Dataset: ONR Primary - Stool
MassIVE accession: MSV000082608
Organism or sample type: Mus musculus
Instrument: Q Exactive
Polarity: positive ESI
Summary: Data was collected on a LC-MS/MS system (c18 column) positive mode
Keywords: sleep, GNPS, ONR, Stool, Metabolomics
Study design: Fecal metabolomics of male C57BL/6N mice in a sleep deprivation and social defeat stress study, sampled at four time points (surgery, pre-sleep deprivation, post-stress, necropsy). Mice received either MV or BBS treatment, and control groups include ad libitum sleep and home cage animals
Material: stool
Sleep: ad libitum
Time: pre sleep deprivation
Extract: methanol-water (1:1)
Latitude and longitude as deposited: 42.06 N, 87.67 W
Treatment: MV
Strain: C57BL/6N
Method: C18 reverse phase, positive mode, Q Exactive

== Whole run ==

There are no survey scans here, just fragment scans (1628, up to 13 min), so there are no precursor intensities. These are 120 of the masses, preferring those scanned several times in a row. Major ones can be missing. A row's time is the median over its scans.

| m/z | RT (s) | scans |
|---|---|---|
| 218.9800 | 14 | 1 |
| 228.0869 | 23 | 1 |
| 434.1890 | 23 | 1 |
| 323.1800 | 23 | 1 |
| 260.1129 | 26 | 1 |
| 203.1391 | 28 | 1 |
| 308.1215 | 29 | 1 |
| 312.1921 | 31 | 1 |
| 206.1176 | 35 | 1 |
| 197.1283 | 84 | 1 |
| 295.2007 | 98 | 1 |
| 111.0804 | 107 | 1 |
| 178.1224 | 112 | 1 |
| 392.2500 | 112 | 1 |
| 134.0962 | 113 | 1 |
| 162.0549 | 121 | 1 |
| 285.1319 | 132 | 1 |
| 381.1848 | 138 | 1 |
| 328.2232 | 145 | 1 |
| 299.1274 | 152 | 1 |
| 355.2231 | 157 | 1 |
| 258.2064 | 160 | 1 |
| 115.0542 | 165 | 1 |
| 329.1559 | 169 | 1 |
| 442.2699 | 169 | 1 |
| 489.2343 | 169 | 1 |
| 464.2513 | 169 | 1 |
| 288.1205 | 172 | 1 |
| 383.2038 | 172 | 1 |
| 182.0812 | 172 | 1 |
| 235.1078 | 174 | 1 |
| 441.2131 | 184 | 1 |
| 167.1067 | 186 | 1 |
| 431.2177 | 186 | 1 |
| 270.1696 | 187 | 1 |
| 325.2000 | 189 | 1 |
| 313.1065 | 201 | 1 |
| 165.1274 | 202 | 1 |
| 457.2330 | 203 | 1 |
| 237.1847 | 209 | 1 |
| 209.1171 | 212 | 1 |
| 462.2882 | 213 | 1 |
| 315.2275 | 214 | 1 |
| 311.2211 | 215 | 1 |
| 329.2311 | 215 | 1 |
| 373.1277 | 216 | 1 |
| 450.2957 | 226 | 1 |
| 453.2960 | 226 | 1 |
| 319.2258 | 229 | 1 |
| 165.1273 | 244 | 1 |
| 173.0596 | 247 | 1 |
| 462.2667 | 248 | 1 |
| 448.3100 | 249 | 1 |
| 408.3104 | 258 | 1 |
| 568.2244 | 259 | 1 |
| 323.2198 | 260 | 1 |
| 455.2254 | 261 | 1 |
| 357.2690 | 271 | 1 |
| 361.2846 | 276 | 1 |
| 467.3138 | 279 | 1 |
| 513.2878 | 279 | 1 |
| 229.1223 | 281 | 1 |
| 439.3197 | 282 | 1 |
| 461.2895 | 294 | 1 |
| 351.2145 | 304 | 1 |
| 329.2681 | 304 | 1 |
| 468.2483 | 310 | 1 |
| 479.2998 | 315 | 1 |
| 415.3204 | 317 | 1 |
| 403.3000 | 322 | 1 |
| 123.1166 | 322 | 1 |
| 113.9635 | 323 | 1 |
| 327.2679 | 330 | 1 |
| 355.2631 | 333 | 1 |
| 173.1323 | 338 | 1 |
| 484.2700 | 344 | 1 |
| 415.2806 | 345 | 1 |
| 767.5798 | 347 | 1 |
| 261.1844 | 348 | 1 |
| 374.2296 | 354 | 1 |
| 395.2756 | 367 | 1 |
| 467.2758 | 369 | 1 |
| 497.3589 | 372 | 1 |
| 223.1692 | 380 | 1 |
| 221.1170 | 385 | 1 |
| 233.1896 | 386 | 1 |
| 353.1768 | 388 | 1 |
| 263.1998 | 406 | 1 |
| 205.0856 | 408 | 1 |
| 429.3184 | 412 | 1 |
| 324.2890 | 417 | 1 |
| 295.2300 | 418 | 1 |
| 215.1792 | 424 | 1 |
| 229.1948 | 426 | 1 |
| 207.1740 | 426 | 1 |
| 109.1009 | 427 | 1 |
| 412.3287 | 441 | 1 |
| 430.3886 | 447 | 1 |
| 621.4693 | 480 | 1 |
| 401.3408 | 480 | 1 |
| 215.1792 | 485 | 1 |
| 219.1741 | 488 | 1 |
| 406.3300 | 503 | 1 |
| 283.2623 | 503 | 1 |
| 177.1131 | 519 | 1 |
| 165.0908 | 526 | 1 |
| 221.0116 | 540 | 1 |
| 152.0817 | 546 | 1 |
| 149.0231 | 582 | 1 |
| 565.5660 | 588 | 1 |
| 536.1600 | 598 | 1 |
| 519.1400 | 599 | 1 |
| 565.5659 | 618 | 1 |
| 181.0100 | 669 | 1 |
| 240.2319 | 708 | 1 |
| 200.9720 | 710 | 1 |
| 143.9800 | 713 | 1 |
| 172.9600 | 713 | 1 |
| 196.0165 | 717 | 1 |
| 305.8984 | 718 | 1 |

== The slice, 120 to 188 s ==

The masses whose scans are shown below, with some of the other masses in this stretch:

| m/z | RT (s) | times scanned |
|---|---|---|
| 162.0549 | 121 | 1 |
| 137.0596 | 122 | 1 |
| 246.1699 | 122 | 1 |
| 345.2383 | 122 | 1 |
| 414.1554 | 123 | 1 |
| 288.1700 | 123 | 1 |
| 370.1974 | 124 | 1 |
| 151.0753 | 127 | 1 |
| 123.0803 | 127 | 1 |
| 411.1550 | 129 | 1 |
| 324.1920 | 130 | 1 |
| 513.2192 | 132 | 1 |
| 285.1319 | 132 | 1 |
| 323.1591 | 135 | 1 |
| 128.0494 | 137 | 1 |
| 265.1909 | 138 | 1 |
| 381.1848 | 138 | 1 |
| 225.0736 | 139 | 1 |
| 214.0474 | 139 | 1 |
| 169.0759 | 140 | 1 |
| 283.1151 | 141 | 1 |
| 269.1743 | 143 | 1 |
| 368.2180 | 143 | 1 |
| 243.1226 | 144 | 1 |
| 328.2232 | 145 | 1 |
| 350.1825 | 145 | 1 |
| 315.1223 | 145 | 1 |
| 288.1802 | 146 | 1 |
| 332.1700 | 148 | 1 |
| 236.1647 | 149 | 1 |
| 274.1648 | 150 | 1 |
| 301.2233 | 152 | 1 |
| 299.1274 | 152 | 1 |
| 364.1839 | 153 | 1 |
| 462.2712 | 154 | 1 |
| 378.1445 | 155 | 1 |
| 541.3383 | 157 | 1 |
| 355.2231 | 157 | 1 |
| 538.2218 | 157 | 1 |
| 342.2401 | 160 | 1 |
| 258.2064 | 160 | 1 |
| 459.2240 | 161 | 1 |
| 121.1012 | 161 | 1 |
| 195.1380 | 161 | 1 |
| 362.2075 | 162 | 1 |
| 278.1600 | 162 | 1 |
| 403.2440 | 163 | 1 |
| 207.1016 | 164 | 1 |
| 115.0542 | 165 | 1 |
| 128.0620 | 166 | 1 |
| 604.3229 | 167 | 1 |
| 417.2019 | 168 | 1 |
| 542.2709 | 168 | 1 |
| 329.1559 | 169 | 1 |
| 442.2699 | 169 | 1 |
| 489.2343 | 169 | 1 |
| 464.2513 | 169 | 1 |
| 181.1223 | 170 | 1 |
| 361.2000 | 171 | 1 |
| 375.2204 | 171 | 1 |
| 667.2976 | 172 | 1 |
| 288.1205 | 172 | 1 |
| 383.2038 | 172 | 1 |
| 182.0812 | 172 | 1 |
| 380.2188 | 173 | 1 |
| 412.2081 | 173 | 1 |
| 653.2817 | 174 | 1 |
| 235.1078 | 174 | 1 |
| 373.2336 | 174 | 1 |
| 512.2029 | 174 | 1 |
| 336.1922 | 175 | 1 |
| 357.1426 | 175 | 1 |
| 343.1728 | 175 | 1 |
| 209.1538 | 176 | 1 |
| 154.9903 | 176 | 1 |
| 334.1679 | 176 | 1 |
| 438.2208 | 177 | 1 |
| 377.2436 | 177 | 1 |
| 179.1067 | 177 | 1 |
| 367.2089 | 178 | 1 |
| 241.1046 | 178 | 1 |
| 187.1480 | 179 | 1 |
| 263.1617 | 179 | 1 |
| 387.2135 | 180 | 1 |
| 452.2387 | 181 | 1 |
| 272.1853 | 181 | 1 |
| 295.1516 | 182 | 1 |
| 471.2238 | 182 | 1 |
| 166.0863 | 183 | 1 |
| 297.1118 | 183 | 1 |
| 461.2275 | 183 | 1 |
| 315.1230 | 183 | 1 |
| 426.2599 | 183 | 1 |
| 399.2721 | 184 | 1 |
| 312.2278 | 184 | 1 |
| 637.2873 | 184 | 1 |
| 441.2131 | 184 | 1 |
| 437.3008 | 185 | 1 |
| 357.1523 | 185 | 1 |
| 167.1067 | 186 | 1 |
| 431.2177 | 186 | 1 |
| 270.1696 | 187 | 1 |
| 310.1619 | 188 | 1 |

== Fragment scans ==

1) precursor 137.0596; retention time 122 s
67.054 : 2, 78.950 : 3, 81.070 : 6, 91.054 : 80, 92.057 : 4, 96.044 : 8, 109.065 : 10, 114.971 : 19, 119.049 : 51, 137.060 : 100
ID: Neutral formula C8H8O2 ([M+H]+); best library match Phenylacetic acid, SMILES O=C(O)Cc1ccccc1. Belongs to Benzene and substituted derivatives.
Annotated peaks: 67.054 = C5H7+ (loss of C3H2O2) | 81.070 = C6H9+ (loss of C2O2) | 91.054 = C7H7+ benzyl/tropylium | 109.065 = C7H9O+ (loss of CO) | 119.049 = C8H7O+ (loss of H2O) | 137.060 = C8H9O2+ precursor

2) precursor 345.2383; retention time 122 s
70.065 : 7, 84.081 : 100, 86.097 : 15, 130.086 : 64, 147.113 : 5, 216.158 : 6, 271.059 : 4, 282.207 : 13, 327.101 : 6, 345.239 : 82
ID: C17H33N2O5+; most likely C17H32N2O5 as [M+H]+. No structure assigned. Confidence 0.82.
Annotated peaks: 70.065 = C4H8N+ | 84.081 = C5H10N+ | 86.097 = C5H12N+ | 130.086 = C6H12NO2+ | 147.113 = C6H15N2O2+ (loss of C11H18O3) | 216.158 = C11H22NO3+ (loss of C6H11NO2) | 282.207 = C16H28NO3+ (loss of CH5NO2) | 345.239 = C17H33N2O5+ precursor
Candidates for C17H32N2O5 [M+H]+, with the chance of each: NCCCCC(NC(=O)CCCCCCCCCC(=O)O)C(=O)O (in silico), p=15% | not listed, p=85%

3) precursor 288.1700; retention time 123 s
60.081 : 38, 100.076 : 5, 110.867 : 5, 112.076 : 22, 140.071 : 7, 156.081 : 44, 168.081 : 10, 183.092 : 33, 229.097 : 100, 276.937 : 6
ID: Ion formula probably C16H22N3O2+. Confidence 0.81.
Annotated peaks: 60.081 = C3H10N+ | 100.076 = C5H10NO+ (loss of C11H12N2O) | 112.076 = C6H10NO+ (loss of C10H12N2O) | 140.071 = C7H10NO2+ (loss of C9H12N2) | 156.081 = C11H10N+ (loss of C5H12N2O2) | 168.081 = C12H10N+ (loss of C4H12N2O2) | 183.092 = C12H11N2+ (loss of C4H11NO2) | 229.097 = C13H13N2O2+ (loss of C3H9N)

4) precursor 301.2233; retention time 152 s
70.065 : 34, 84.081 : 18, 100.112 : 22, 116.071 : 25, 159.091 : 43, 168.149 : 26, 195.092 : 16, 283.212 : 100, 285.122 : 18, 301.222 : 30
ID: Formula C14H28N4O3 ([M+H]+), rings plus double bonds: 3. No structure assigned.
Annotated peaks: 70.065 = C4H8N+ | 84.081 = C5H10N+ | 100.112 = C6H14N+ | 116.071 = C5H10NO2+ (loss of C9H19N3O) | 159.091 = C10H11N2+ | 168.149 = C9H18N3+ (loss of C5H11NO3) | 283.212 = C14H27N4O2+ (loss of H2O) | 301.222 = C14H29N4O3+ precursor

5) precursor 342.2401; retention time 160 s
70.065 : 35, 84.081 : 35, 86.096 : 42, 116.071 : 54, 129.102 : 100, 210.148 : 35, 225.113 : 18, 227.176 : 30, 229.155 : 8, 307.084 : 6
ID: C17H32N3O4+; most likely C17H31N3O4 as [M+H]+. No structure assigned. Confidence 0.96.
Annotated peaks: 70.065 = C4H8N+ | 84.081 = C5H10N+ | 86.096 = C5H12N+ | 116.071 = C5H10NO2+ | 129.102 = C6H13N2O+ | 210.148 = C12H20NO2+ (loss of C5H12N2O2) | 225.113 = C12H17O4+ (loss of C5H15N3) | 227.176 = C12H23N2O2+ (loss of C5H9NO2) | 229.155 = C11H21N2O3+ (loss of C6H11NO)
Candidates for C17H31N3O4 [M+H]+, with the chance of each: Ile-Ile-Pro, CCC(C)C(N)C(=O)NC(C(=O)N1CCCC1C(=O)O)C(C)CC, p=9% | Ile-Leu-Pro, CCC(C)C(N)C(=O)NC(CC(C)C)C(=O)N1CCCC1C(=O)O, p=5% | Leu-Ile-Pro, CCC(C)C(NC(=O)C(N)CC(C)C)C(=O)N1CCCC1C(=O)O, p=5% | Leu-Leu-Pro, CC(C)CC(N)C(=O)NC(CC(C)C)C(=O)N1CCCC1C(=O)O, p=4% | not listed, p=77%

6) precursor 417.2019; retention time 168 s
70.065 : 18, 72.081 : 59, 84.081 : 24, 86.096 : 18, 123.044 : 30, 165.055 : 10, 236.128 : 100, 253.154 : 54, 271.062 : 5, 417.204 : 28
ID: C22H29N2O6+; most likely C22H28N2O6 as [M+H]+. No structure assigned. Confidence 0.98. Class: Phenols.
Annotated peaks: 70.065 = C4H8N+ | 72.081 = C4H10N+ | 84.081 = C5H10N+ | 86.096 = C5H12N+ | 123.044 = C7H7O2+ | 165.055 = C9H9O3+ | 236.128 = C13H18NO3+ (loss of C9H11NO3) | 253.154 = C13H21N2O3+ (loss of C9H8O3) | 417.204 = C22H29N2O6+ precursor
Candidates for C22H28N2O6 [M+H]+, with the chance of each: O=C(CCc1ccc(O)c(O)c1)NCCCCNC(=O)CCc1ccc(O)c(O)c1 (in silico), p=20% | O=C(CCc1ccc(O)cc1O)NCCCCNC(=O)CCc1ccc(O)cc1O, p=4% | not listed, p=76%

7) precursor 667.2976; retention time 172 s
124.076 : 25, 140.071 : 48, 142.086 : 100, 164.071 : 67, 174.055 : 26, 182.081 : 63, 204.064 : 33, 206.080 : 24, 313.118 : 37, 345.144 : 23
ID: Fragments with one fitting formula: 142.086 C7H12NO2+, 140.071 C7H10NO2+, 124.076 C7H10NO+.

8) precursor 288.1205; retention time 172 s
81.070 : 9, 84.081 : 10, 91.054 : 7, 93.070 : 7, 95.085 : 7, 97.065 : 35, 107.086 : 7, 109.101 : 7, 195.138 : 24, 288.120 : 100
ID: Ion formula probably C14H19NNaO4+. A better scan would help confirm this. Confidence 0.73.
Annotated peaks: 81.070 = C6H9+ | 84.081 = C5H10N+ | 91.054 = C7H7+ (loss of C7H12NNaO4) | 93.070 = C7H9+ (loss of C7H10NNaO4) | 95.085 = C7H11+ (loss of C7H8NNaO4) | 97.065 = C6H9O+ (loss of C8H10NNaO3) | 107.086 = C8H11+ (loss of C6H8NNaO4) | 109.101 = C8H13+ (loss of C6H6NNaO4) | 195.138 = C12H19O2+ (loss of C2NNaO2) | 288.120 = C14H19NNaO4+ precursor
Candidates for C14H19NO4 [M+Na]+, with the chance of each: (4-nitrophenyl) octanoate, CCCCCCCC(=O)Oc1ccc([N+](=O)[O-])cc1, p=18% | CNC(=O)CC(C(=O)O)c1ccc(OC(C)C)cc1, p=4% | not listed, p=78%

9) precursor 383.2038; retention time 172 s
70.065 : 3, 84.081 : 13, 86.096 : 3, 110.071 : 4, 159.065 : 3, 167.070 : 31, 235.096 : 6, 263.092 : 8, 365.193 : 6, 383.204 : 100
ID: Neutral losses: H2O to 365.193. Fragments with one fitting formula: 159.065 C7H11O4+, 110.071 C5H8N3+, 86.096 C5H12N+, 84.081 C5H10N+, 70.065 C4H8N+. Often a marker: 84.081 (lysine or pipecolate immonium); isomers are possible. Tentative formulas, best first: C16H27N6O5+ 0.33.

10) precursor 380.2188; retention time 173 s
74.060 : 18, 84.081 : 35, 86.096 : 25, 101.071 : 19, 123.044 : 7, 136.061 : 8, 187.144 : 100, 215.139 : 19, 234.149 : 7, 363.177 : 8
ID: Tentatively Thr-Ile-Phe, CCC(C)C(NC(=O)C(N)C(C)O)C(=O)NC(Cc1ccccc1)C(=O)O or a related isomer (C19H29N3O5, [M+H]+). Confidence 0.52. Class: Polypeptides.
Annotated peaks: 74.060 = C3H8NO+ | 84.081 = C5H10N+ | 86.096 = C5H12N+ | 101.071 = C4H9N2O+ | 123.044 = C7H7O2+ | 187.144 = C9H19N2O2+ (loss of C10H11NO3) | 215.139 = C10H19N2O3+ (loss of C9H11NO2) | 234.149 = C14H20NO2+ (loss of C5H10N2O3)
Candidates for C19H29N3O5 [M+H]+, with the chance of each: Thr-Ile-Phe, CCC(C)C(NC(=O)C(N)C(C)O)C(=O)NC(Cc1ccccc1)C(=O)O, p=44% | Thr-Leu-Phe, CC(C)CC(NC(=O)C(N)C(C)O)C(=O)NC(Cc1ccccc1)C(=O)O, p=7% | not listed, p=49%

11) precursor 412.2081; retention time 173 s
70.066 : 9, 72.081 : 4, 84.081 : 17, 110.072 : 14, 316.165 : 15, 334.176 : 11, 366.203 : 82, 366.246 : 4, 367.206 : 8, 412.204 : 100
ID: Neutral losses: CH2O2 to 366.203. Fragments with one fitting formula: 84.081 C5H10N+, 70.066 C4H8N+. Often a marker: 84.081 (lysine or pipecolate immonium); isomers are possible. Tentative formulas, best first: C19H30N3O7+ 0.43.

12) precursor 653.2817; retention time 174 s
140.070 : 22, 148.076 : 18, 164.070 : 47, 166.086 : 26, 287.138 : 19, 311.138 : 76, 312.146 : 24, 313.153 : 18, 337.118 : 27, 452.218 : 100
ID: Fragments with one fitting formula: 140.070 C7H10NO2+.

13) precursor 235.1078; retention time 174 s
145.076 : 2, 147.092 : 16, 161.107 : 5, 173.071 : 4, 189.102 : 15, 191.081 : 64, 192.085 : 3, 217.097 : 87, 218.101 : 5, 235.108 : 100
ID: [M+H]+ of C12H14N2O3; best candidate, uncertain: 4-(2-hydroxyethyl)-6,7-dimethyl-1H-quinoxaline-2,3-dione, Cc1cc2[nH]c(=O)c(=O)n(CCO)c2cc1C. Confidence 0.56.
Annotated peaks: 147.092 = C9H11N2+ (loss of C3H4O3) | 161.107 = C10H13N2+ (loss of C2H2O3) | 173.071 = C10H9N2O+ (loss of C2H6O2) | 189.102 = C11H13N2O+ (loss of CH2O2) | 191.081 = C10H11N2O2+ (loss of C2H4O) | 217.097 = C12H13N2O2+ (loss of H2O) | 235.108 = C12H15N2O3+ precursor
Candidates for C12H14N2O3 [M+H]+, with the chance of each: 4-(2-hydroxyethyl)-6,7-dimethyl-1H-quinoxaline-2,3-dione, Cc1cc2[nH]c(=O)c(=O)n(CCO)c2cc1C, p=56% | not listed, p=44%

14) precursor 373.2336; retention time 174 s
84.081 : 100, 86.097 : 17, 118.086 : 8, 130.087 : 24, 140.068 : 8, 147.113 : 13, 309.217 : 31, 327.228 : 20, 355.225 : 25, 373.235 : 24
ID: C18H33N2O6+; most likely C18H32N2O6 as [M+H]+. No structure assigned. Confidence 0.73. Class: Carboxylic acids and derivatives.
Annotated peaks: 84.081 = C5H10N+ | 86.097 = C5H12N+ | 118.086 = C5H12NO2+ | 130.087 = C6H12NO2+ | 147.113 = C6H15N2O2+ | 309.217 = C17H29N2O3+ (loss of CH2O2 + H2O) | 327.228 = C17H31N2O4+ (loss of CH2O2) | 373.235 = C18H33N2O6+ precursor

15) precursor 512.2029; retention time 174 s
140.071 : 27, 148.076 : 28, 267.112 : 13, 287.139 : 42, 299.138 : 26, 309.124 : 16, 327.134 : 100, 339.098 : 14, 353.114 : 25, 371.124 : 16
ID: Ion formula probably C26H30N3O8+. Confidence 0.75.
Annotated peaks: 140.071 = C7H10NO2+ | 148.076 = C9H10NO+ | 267.112 = C16H15N2O2+ | 287.139 = C16H19N2O3+ | 299.138 = C17H19N2O3+ | 309.124 = C18H17N2O3+ | 327.134 = C18H19N2O4+ (loss of C8H11NO4) | 339.098 = C18H15N2O5+ (loss of C8H15NO3) | 353.114 = C19H17N2O5+ (loss of C7H13NO3) | 371.124 = C19H19N2O6+ (loss of C7H11NO2)

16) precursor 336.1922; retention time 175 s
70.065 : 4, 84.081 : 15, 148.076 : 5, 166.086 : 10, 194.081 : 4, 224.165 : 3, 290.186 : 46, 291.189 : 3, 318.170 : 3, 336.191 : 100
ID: Ion formula probably C17H26N3O4+. A better scan would help confirm this. Confidence 0.59.
Annotated peaks: 70.065 = C4H8N+ | 84.081 = C5H10N+ | 148.076 = C9H10NO+ (loss of C8H16N2O3) | 166.086 = C9H12NO2+ (loss of C8H14N2O2) | 194.081 = C10H12NO3+ (loss of C7H14N2O) | 224.165 = C13H22NO2+ (loss of C4H4N2O2) | 290.186 = C16H24N3O2+ (loss of CH2O2) | 336.191 = C17H26N3O4+ precursor
Candidates for C17H25N3O4 [M+H]+, with the chance of each: Ile-Gly-Phe, CCC(C)C(N)C(=O)NCC(=O)NC(Cc1ccccc1)C(=O)O, p=32% | Leu-Gly-Phe, CC(C)CC(N)C(=O)NCC(=O)NC(Cc1ccccc1)C(=O)O, p=8% | not listed, p=60%

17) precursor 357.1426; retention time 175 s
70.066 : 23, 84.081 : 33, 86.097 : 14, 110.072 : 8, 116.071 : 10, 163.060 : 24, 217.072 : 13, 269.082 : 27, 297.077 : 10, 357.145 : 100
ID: Fragments with one fitting formula: 116.071 C5H10NO2+, 86.097 C5H12N+, 84.081 C5H10N+, 70.066 C4H8N+. Often a marker: 86.097 (leucine or isoleucine immonium), 84.081 (lysine or pipecolate immonium), 70.066 (proline immonium); isomers are possible. Tentative formulas, best first: C19H21N2O5+ 0.09.

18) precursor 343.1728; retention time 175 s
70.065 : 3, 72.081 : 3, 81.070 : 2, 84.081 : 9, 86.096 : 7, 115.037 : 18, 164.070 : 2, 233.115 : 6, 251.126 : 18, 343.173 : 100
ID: Fragments with one fitting formula: 86.096 C5H12N+, 84.081 C5H10N+, 81.070 C6H9+, 72.081 C4H10N+, 70.065 C4H8N+. Often a marker: 86.096 (leucine or isoleucine immonium), 84.081 (lysine or pipecolate immonium), 70.065 (proline immonium); isomers are possible.

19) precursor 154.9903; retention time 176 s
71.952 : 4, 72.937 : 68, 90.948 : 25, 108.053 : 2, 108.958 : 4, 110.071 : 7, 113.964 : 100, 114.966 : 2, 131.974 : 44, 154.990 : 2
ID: Likely inorganic or metal-containing ion. Confidence 0.80.

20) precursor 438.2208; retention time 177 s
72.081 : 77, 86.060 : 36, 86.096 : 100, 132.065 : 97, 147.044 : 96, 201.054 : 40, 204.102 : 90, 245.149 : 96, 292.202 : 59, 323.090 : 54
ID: Fragments with one fitting formula: 132.065 C5H10NO3+, 86.096 C5H12N+, 86.060 C4H8NO+, 72.081 C4H10N+. Often a marker: 86.096 (leucine or isoleucine immonium); isomers are possible.

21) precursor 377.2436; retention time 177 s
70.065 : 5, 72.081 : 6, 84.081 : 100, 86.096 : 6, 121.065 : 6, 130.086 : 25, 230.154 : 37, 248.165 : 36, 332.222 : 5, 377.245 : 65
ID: Ion C21H33N2O4+; neutral C21H32N2O4, RDBE 7; structure open.
Annotated peaks: 70.065 = C4H8N+ | 72.081 = C4H10N+ | 84.081 = C5H10N+ | 86.096 = C5H12N+ | 121.065 = C8H9O+ | 130.086 = C6H12NO2+ | 230.154 = C15H20NO+ (loss of C6H13NO3) | 248.165 = C15H22NO2+ (loss of C6H11NO2) | 332.222 = C20H30NO3+ (loss of CH3NO) | 377.245 = C21H33N2O4+ precursor

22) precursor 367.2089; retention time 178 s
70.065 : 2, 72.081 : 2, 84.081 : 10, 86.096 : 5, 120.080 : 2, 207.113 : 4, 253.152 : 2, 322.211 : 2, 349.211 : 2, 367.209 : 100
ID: Fragments with one fitting formula: 120.080 C8H10N+, 86.096 C5H12N+, 84.081 C5H10N+, 72.081 C4H10N+, 70.065 C4H8N+. Often a marker: 120.080 (phenylalanine immonium), 86.096 (leucine or isoleucine immonium), 84.081 (lysine or pipecolate immonium); isomers are possible.

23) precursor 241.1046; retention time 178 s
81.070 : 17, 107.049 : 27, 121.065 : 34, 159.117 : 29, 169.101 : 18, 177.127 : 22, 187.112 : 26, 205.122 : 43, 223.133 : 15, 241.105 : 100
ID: Fragments with one fitting formula: 169.101 C13H13+, 81.070 C6H9+.

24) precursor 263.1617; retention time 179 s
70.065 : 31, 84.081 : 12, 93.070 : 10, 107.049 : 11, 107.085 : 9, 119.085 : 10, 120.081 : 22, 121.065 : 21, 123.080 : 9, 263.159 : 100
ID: Fragments with one fitting formula: 123.080 C8H11O+, 119.085 C9H11+, 107.085 C8H11+, 93.070 C7H9+, 84.081 C5H10N+, 70.065 C4H8N+. Often a marker: 84.081 (lysine or pipecolate immonium), 70.065 (proline immonium); isomers are possible.

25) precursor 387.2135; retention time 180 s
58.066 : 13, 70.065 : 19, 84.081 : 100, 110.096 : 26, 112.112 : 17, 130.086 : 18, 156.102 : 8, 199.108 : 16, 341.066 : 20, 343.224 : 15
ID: Neutral losses: CO2 to 343.224. Fragments with one fitting formula: 156.102 C8H14NO2+, 130.086 C6H12NO2+, 112.112 C7H14N+, 110.096 C7H12N+, 84.081 C5H10N+, 70.065 C4H8N+, 58.066 C3H8N+. Often a marker: 84.081 (lysine or pipecolate immonium), 70.065 (proline immonium); isomers are possible.

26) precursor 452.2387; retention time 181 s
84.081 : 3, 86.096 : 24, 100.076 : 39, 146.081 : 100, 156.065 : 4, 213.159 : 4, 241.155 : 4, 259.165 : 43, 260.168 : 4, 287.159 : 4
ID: C22H34N3O7+; most likely C22H33N3O7 as [M+H]+. No structure assigned. Confidence 0.90. Class: Carboxylic acids and derivatives.
Annotated peaks: 86.096 = C5H12N+ | 100.076 = C5H10NO+ | 146.081 = C6H12NO3+ | 156.065 = C7H10NO3+ | 241.155 = C12H21N2O3+ | 259.165 = C12H23N2O4+ (loss of C10H11NO3) | 287.159 = C13H23N2O5+ (loss of C9H11NO2)

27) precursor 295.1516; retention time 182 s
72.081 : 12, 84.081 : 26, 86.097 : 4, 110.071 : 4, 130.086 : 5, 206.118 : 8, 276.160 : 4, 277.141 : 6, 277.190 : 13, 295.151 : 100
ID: Neutral losses: H2O to 277.141. Fragments with one fitting formula: 130.086 C6H12NO2+, 110.071 C5H8N3+, 86.097 C5H12N+, 84.081 C5H10N+, 72.081 C4H10N+. Often a marker: 110.071 (histidine immonium), 86.097 (leucine or isoleucine immonium), 84.081 (lysine or pipecolate immonium); isomers are possible.

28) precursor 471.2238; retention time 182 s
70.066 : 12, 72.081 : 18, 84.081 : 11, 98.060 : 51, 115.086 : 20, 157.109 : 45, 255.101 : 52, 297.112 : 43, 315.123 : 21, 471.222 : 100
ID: Fragments with one fitting formula: 115.086 C5H11N2O+, 98.060 C5H8NO+, 84.081 C5H10N+, 72.081 C4H10N+, 70.066 C4H8N+. Often a marker: 84.081 (lysine or pipecolate immonium), 70.066 (proline immonium); isomers are possible.

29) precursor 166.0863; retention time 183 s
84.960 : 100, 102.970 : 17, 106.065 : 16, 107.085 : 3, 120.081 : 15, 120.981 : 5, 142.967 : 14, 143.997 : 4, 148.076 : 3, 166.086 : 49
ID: Composition C9H12NO2+; not identified further. Some main peaks are unassigned, so the spectrum may be mixed.

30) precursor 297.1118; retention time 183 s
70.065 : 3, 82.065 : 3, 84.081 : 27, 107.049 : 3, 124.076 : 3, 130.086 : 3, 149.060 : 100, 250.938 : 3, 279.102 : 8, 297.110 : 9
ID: The ion at 149.060 would be the monomer if this is a proton-bound dimer. Fragments with one fitting formula: 84.081 C5H10N+. Often a marker: 84.081 (lysine or pipecolate immonium); isomers are possible.

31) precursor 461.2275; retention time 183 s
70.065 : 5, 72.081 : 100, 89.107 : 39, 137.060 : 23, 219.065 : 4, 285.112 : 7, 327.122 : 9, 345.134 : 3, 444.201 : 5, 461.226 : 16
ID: Ion formula probably C24H33N2O7+. Another ion of the same compound would help confirm this. Confidence 0.89.
Annotated peaks: 70.065 = C4H8N+ | 72.081 = C4H10N+ | 89.107 = C4H13N2+ | 137.060 = C8H9O2+ | 285.112 = C17H17O4+ (loss of C7H16N2O3) | 327.122 = C19H19O5+ (loss of C5H14N2O2) | 444.201 = C24H30NO7+ (loss of NH3) | 461.226 = C24H33N2O7+ precursor

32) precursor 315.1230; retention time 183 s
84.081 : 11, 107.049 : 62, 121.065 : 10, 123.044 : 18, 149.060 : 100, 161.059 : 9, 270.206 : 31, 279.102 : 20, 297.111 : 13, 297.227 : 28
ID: Neutral losses: 2 H2O to 279.102. Fragments with one fitting formula: 123.044 C7H7O2+, 121.065 C8H9O+, 107.049 C7H7O+, 84.081 C5H10N+.

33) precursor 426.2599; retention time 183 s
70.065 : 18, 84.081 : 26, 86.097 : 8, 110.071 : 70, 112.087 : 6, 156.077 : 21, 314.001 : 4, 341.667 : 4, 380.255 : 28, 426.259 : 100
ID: Neutral losses: CH2O2 to 380.255. Tentative formulas, best first: C21H36N3O6+ 0.68. Top candidate: [M+H]+ of C21H35N3O6. If C21H36N3O6+: peaks explained: 380.255 C20H34N3O4+, 156.077 C6H10N3O2+, 112.087 C5H10N3+, 110.071 C5H8N3+, 86.097 C5H12N+, 84.081 C5H10N+, 70.065 C4H8N+.

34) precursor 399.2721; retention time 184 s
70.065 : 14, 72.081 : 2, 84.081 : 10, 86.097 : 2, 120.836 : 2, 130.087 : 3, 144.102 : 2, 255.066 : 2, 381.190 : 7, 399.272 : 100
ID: Fragments with one fitting formula: 144.102 C7H14NO2+, 86.097 C5H12N+, 84.081 C5H10N+, 72.081 C4H10N+, 70.065 C4H8N+. Often a marker: 86.097 (leucine or isoleucine immonium), 84.081 (lysine or pipecolate immonium), 70.065 (proline immonium); isomers are possible.

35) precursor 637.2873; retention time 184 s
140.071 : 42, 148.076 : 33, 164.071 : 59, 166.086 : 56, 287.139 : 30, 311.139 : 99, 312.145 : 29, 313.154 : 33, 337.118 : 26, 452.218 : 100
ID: Ion formula probably C33H41N4O9+. Confidence 0.74.
Annotated peaks: 140.071 = C7H10NO2+ | 148.076 = C9H10NO+ | 164.071 = C9H10NO2+ | 166.086 = C9H12NO2+ | 287.139 = C16H19N2O3+ | 311.139 = C18H19N2O3+ | 313.154 = C18H21N2O3+ | 337.118 = C19H17N2O4+ | 452.218 = C25H30N3O5+ (loss of C8H11NO4)

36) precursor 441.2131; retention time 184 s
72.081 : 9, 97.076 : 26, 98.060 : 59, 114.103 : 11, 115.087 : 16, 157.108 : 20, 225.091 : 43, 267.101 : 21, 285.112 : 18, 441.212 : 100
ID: C23H29N4O5+; most likely C23H28N4O5 as [M+H]+. No structure assigned. Confidence 0.77.
Annotated peaks: 72.081 = C4H10N+ | 97.076 = C5H9N2+ | 98.060 = C5H8NO+ | 114.103 = C5H12N3+ | 115.087 = C5H11N2O+ | 157.108 = C6H13N4O+ | 225.091 = C15H13O2+ | 267.101 = C17H15O3+ (loss of C6H14N4O2) | 285.112 = C17H17O4+ (loss of C6H12N4O) | 441.212 = C23H29N4O5+ precursor
Candidates for C23H28N4O5 [M+H]+, with the chance of each: N=C(N)NCCCCNC(=O)C1c2cc(CCC(=O)O)ccc2OC1c1ccc(O)cc1 (in silico), p=13% | N=C(N)NCCCCNC(=O)C1C(c2ccc(O)cc2)C(C(=O)O)C1c1ccc(O)cc1 (in silico), p=3% | not listed, p=84%

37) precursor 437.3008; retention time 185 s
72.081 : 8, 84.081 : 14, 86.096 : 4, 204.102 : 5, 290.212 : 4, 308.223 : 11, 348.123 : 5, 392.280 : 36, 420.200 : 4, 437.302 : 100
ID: Neutral losses: CH3NO to 392.280. Tentative formulas, best first: C24H41N2O5+ 0.66. If C24H41N2O5+: fragments: 392.280 C23H38NO4+, 308.223 C18H30NO3+, 290.212 C18H28NO2+, 204.102 C12H14NO2+, 86.096 C5H12N+, 84.081 C5H10N+, 72.081 C4H10N+.

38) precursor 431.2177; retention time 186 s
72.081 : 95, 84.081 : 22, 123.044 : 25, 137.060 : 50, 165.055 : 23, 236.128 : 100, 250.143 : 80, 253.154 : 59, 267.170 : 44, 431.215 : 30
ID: C23H31N2O6+; most likely C23H30N2O6 as [M+H]+. No structure assigned. Confidence 0.99. Class: Phenols.
Annotated peaks: 72.081 = C4H10N+ | 84.081 = C5H10N+ | 123.044 = C7H7O2+ | 137.060 = C8H9O2+ | 165.055 = C9H9O3+ | 236.128 = C13H18NO3+ (loss of C10H13NO3) | 250.143 = C14H20NO3+ (loss of C9H11NO3) | 253.154 = C13H21N2O3+ (loss of C10H10O3) | 267.170 = C14H23N2O3+ (loss of C9H8O3) | 431.215 = C23H31N2O6+ precursor
Candidates for C23H30N2O6 [M+H]+, with the chance of each: COc1cc(CCC(=O)NCCCCNC(=O)CCc2ccc(O)c(O)c2)ccc1O (in silico), p=20% | COc1ccc(CCC(=O)NCCCCNC(=O)CCc2ccc(O)c(O)c2)cc1O (in silico), p=3% | not listed, p=77%

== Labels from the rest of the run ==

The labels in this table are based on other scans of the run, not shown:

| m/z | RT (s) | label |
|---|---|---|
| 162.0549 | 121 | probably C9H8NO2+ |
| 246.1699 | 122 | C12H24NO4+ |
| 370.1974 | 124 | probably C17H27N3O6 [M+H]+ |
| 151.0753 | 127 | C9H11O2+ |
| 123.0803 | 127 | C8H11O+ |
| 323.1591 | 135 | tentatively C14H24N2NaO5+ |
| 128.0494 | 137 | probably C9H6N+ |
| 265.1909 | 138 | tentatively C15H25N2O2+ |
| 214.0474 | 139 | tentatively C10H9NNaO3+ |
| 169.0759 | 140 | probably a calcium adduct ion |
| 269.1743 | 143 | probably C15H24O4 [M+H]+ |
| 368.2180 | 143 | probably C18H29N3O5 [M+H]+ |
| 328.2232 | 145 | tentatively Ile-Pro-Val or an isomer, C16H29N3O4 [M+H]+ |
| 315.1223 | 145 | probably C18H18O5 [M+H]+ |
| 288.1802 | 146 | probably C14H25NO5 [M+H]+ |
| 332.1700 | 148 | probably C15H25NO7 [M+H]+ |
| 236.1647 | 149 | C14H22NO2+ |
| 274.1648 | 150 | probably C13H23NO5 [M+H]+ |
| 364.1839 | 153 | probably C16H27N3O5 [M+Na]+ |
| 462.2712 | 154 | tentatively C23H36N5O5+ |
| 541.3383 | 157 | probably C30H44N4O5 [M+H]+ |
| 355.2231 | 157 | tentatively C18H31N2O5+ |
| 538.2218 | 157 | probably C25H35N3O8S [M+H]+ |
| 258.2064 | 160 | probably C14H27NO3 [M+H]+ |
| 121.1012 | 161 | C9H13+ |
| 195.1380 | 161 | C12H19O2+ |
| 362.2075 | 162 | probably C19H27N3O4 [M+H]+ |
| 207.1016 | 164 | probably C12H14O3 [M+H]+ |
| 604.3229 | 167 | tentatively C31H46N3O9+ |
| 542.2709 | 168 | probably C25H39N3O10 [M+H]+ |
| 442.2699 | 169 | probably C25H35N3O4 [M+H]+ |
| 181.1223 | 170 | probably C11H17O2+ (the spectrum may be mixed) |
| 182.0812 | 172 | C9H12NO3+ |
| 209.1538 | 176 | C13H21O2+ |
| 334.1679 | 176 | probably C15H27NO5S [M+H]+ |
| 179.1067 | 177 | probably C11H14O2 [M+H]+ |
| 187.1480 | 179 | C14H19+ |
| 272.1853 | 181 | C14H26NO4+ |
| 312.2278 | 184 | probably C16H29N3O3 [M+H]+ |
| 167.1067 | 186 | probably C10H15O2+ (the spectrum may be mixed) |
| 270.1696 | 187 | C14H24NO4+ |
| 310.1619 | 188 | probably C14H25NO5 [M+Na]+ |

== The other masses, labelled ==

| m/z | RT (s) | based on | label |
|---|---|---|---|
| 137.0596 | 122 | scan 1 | putatively Phenylacetic acid, C8H8O2 [M+H]+ |
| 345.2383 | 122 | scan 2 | probably C17H32N2O5 [M+H]+ |
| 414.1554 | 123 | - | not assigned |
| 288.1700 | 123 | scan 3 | tentatively C16H22N3O2+ |
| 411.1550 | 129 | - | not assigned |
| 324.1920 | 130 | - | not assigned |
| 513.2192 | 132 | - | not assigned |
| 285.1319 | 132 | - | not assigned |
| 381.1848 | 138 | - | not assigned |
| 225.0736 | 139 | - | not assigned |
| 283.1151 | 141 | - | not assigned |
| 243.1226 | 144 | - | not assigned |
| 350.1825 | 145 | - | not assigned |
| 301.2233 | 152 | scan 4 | probably C14H28N4O3 [M+H]+ |
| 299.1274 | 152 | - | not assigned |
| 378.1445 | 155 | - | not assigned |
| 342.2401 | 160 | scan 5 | probably C17H31N3O4 [M+H]+ |
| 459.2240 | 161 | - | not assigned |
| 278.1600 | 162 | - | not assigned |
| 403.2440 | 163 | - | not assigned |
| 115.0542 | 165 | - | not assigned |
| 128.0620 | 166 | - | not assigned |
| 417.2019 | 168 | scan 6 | probably C22H28N2O6 [M+H]+ |
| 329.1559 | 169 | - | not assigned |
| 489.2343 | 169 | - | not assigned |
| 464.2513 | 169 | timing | probably [M+Na]+ of the molecule that gives 442.2699 (C25H35N3O4) |
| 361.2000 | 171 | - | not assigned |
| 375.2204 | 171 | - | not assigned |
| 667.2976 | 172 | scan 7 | not assigned |
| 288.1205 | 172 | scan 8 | tentatively C14H19NNaO4+ |
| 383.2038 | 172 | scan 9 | not assigned |
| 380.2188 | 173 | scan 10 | tentatively Thr-Ile-Phe or an isomer, C19H29N3O5 [M+H]+ |
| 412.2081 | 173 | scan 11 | not assigned |
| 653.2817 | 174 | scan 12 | not assigned |
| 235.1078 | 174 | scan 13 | tentatively 4-(2-hydroxyethyl)-6,7-dimethyl-1H-quinoxaline-2,3-dione, C12H14N2O3 [M+H]+ |
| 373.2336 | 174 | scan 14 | probably C18H32N2O6 [M+H]+ |
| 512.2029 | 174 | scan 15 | tentatively C26H30N3O8+ |
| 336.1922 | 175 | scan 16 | tentatively C17H26N3O4+ |
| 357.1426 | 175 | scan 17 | not assigned |
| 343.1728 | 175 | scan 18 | not assigned |
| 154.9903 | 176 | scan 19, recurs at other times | probably an inorganic or metal-containing ion (perhaps background, or a peak's tail) |
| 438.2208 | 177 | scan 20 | not assigned |
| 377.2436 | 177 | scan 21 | C21H33N2O4+ |
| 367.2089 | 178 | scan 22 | not assigned |
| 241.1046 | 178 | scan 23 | not assigned |
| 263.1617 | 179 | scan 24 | not assigned |
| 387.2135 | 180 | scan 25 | not assigned |
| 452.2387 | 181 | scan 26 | probably C22H33N3O7 [M+H]+ |
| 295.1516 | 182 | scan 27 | not assigned |
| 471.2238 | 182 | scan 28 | not assigned |
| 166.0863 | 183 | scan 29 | probably C9H12NO2+ (the spectrum may be mixed) |
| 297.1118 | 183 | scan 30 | not assigned |
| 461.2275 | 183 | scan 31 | tentatively C24H33N2O7+ |
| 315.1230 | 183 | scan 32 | not assigned |
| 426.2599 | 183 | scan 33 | not assigned |
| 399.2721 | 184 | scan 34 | not assigned |
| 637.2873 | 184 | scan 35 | tentatively C33H41N4O9+ |
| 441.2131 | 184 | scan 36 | probably C23H28N4O5 [M+H]+ |
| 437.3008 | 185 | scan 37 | not assigned |
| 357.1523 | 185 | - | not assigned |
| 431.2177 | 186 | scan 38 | probably C23H30N2O6 [M+H]+ |

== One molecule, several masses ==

- At 169 s, 2 masses probably come from one molecule, C25H35N3O4: 442.2699 [M+H]+ and 464.2513 [M+Na]+.